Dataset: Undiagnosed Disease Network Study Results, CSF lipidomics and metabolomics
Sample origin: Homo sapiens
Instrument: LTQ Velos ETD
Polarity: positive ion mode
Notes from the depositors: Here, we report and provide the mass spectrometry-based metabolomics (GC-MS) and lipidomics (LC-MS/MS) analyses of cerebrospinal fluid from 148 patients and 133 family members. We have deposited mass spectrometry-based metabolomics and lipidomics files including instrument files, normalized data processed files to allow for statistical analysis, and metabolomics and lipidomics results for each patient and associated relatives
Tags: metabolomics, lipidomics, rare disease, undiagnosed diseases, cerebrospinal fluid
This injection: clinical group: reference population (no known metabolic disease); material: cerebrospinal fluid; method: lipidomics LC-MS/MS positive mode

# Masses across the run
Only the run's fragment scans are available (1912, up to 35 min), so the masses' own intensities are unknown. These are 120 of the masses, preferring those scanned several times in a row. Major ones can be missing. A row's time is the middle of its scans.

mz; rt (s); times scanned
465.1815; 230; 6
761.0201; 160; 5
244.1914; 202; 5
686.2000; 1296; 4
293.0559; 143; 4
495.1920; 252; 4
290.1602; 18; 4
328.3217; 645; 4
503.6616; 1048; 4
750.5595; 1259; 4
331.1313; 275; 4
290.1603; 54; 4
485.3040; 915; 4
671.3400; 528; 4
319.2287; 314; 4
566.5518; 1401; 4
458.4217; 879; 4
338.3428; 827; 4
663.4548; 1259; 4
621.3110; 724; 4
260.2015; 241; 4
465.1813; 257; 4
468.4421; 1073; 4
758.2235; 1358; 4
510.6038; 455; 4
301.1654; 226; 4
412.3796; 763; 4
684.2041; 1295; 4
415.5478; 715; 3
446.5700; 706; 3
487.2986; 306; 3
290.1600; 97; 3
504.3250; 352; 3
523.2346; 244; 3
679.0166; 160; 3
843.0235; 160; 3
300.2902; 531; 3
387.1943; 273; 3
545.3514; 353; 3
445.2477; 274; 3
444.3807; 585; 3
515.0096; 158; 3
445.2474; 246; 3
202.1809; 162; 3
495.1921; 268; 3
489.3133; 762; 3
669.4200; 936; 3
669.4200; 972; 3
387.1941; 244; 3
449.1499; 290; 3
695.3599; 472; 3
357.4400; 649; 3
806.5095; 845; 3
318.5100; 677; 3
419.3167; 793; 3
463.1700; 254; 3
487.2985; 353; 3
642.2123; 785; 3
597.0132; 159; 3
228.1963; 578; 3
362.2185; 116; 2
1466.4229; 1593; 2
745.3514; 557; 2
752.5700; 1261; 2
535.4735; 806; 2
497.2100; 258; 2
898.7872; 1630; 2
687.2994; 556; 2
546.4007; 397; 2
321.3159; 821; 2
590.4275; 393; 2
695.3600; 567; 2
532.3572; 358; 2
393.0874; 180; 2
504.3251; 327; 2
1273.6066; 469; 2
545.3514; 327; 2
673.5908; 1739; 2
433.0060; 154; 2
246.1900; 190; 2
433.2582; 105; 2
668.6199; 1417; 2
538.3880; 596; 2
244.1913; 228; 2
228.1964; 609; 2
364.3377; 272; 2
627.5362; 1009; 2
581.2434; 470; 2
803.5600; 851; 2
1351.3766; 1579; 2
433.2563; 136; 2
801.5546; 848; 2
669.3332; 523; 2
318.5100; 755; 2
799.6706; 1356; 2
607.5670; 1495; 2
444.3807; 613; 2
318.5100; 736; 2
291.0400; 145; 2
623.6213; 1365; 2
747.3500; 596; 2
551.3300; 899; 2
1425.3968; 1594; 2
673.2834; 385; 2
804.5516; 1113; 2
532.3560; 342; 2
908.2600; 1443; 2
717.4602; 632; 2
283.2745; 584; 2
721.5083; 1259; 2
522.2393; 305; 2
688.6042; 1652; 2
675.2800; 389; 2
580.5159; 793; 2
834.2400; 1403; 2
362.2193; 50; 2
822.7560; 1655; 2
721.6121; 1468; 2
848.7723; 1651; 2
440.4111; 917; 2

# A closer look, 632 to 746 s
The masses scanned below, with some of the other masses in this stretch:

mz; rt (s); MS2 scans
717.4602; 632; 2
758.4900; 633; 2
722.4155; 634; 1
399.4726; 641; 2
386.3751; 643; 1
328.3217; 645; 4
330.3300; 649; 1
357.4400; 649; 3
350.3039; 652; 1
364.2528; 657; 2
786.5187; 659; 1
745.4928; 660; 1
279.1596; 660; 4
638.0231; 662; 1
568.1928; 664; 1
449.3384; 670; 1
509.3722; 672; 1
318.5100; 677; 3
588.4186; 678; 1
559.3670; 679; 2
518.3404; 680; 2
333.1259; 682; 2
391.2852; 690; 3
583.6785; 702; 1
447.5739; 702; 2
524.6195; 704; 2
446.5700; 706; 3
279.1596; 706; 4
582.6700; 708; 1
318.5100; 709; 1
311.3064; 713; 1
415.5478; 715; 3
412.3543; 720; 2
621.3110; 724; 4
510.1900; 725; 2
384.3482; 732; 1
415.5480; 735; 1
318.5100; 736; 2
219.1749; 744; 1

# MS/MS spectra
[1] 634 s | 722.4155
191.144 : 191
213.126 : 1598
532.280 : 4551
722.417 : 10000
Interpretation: Tentatively Antioxidant TH-1790, Cc1cc(C(C)(C)C)c(O)c(C)c1Cn1c(=O)n(Cc2c(C)cc(C(C)(C)C)c(O)c2C)c(=O)n(Cc2c(C)cc(C(C)(C)C)c(O)c2C)c1=O (C42H57N3O6, [M+Na]+). Likely class: Benzene and substituted derivatives.
Fragment ions:
  191.144 = C13H19O+
  213.126 = C13H18NaO+
  532.280 = C29H39N3NaO5+
  722.417 = precursor
Chance of each structure for C42H57N3O6 [M+Na]+:
  Antioxidant TH-1790, Cc1cc(C(C)(C)C)c(O)c(C)c1Cn1c(=O)n(Cc2c(C)cc(C(C)(C)C)c(O)c2C)c(=O)n(Cc2c(C)cc(C(C)(C)C)c(O)c2C)c1=O: 57%
  CCc1cc(Cn2c(=O)n(Cc3cc(CC)c(O)c(C(C)(C)C)c3)c(=O)n(Cc3cc(CC)c(O)c(C(C)(C)C)c3)c2=O)cc(C(C)(C)C)c1O: 4%
  CC(C)c1cc(Cn2c(=O)n(Cc3cc(C(C)C)c(O)c(C(C)C)c3)c(=O)n(Cc3cc(C(C)C)c(O)c(C(C)C)c3)c2=O)cc(C(C)C)c1O: 4%
  other: 35%

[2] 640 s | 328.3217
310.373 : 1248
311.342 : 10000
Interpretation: Best ion formula, uncertain: C20H42NO2+. Some main peaks are unassigned, so the spectrum may be mixed.

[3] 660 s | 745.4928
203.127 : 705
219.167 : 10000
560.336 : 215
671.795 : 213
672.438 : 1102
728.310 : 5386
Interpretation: Best ion formula, uncertain: C44H65N4O6+. Another ion of the same compound would help confirm this. Some main peaks are unassigned, so the spectrum may be mixed.

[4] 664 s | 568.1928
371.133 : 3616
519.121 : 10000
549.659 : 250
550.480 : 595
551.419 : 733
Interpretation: Likely siloxane background ion. A better scan would help confirm this.

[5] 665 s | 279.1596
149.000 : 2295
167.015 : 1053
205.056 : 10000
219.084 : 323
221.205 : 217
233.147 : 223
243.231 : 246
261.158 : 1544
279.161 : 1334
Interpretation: Composition C16H23O4+; not identified further. A better scan would help confirm this. Some main peaks are unassigned, so the spectrum may be mixed.

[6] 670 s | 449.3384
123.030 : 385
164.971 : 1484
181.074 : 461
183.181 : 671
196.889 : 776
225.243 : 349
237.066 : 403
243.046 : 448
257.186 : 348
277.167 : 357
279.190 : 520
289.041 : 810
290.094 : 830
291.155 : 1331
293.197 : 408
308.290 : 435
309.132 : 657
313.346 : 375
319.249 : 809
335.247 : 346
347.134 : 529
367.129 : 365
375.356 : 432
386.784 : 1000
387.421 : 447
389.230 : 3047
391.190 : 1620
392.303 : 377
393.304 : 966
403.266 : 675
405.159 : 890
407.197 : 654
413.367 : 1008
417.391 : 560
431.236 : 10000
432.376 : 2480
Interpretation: Best ion formula, uncertain: C26H45N2O4+. A better scan would help confirm this.

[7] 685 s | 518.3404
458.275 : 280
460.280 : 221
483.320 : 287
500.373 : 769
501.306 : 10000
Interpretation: Best ion formula, uncertain: C30H49NO4P+. Another ion of the same compound would help confirm this.

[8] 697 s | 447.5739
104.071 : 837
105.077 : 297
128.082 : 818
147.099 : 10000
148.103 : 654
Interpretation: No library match. No formula scored well. Fragments with one fitting formula: 128.082 C5H10N3O+, 104.071 C4H10NO2+.

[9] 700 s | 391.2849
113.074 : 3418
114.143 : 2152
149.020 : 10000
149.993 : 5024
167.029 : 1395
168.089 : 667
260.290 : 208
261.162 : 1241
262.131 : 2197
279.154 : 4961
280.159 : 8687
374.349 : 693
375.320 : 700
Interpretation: Likely formula C24H38O4 ([M+H]+, ion C24H39O4+). Some main peaks are unassigned, so the spectrum may be mixed.

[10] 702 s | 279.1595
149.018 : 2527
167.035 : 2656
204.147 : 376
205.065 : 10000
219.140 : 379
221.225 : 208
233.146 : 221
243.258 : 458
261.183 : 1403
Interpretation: Composition C16H23O4+; not identified further. A better scan would help confirm this. Some main peaks are unassigned, so the spectrum may be mixed.

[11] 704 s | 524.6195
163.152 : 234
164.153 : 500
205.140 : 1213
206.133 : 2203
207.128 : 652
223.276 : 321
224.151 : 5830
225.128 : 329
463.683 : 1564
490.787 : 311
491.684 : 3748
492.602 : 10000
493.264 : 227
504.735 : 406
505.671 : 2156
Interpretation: Likely inorganic or metal-containing ion. A better scan would help confirm this.

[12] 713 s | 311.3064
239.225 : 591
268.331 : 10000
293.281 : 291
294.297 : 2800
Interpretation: Best ion formula, uncertain: C19H39N2O+. A better scan would help confirm this. Some main peaks are unassigned, so the spectrum may be mixed.

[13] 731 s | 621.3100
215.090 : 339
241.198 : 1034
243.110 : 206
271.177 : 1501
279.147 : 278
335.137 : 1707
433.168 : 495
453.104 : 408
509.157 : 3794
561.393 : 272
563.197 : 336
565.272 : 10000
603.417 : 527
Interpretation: Composition C33H51O7P2+; not identified further. A better scan would help confirm this. Some main peaks are unassigned, so the spectrum may be mixed.

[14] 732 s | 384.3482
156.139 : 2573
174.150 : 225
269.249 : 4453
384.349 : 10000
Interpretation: Likely formula C23H45NO3 ([M+H]+, ion C23H46NO3+). Likely class: Fatty Acyls.
Fragment ions:
  156.139 = C9H18NO+
  174.150 = C9H20NO2+
  269.249 = C17H33O2+
  384.349 = precursor

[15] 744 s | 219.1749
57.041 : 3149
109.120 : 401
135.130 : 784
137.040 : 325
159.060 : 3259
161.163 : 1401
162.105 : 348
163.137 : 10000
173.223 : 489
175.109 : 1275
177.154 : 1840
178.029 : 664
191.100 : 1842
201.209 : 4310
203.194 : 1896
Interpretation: Composition C15H23O+; not identified further. A better scan would help confirm this.

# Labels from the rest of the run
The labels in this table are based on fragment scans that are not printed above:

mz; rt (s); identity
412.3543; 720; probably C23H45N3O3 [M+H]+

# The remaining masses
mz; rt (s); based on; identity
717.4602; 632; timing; probably [M+NH4]+ of the molecule that gives 722.4155 (tentatively Antioxidant TH-1790), usually a lab contaminant
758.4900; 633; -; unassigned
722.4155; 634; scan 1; tentatively Antioxidant TH-1790, C42H57N3O6 [M+Na]+, usually a lab contaminant
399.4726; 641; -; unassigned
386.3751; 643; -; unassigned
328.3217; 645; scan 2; tentatively C20H42NO2+ (the spectrum may be mixed)
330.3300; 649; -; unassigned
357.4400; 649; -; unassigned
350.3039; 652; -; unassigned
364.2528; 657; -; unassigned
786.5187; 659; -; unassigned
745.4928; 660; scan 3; tentatively C44H65N4O6+ (the spectrum may be mixed)
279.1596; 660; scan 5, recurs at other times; probably C16H23O4+ (the spectrum may be mixed) (perhaps background, or a peak's tail)
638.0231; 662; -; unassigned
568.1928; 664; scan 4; probably a siloxane background ion
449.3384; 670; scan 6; tentatively C26H45N2O4+
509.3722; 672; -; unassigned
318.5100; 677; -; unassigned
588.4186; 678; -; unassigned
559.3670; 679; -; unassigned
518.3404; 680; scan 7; tentatively C30H49NO4P+
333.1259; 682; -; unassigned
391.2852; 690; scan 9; probably C24H38O4 [M+H]+ (the spectrum may be mixed)
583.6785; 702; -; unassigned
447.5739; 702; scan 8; unassigned
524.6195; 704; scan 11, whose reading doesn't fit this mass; unassigned
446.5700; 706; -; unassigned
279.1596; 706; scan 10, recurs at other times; probably C16H23O4+ (the spectrum may be mixed) (perhaps background, or a peak's tail)
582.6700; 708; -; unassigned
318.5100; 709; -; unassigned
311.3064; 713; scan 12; tentatively C19H39N2O+ (the spectrum may be mixed)
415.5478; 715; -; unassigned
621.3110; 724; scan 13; probably C33H51O7P2+ (the spectrum may be mixed)
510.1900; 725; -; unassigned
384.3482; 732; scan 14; probably C23H45NO3 [M+H]+
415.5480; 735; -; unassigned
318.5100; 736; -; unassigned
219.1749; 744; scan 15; probably C15H23O+

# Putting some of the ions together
- At 634 s, 2 masses probably come from one molecule, tentatively Antioxidant TH-1790 (C42H57N3O6), usually a lab contaminant: 722.4155 [M+Na]+ and 717.4602 [M+NH4]+.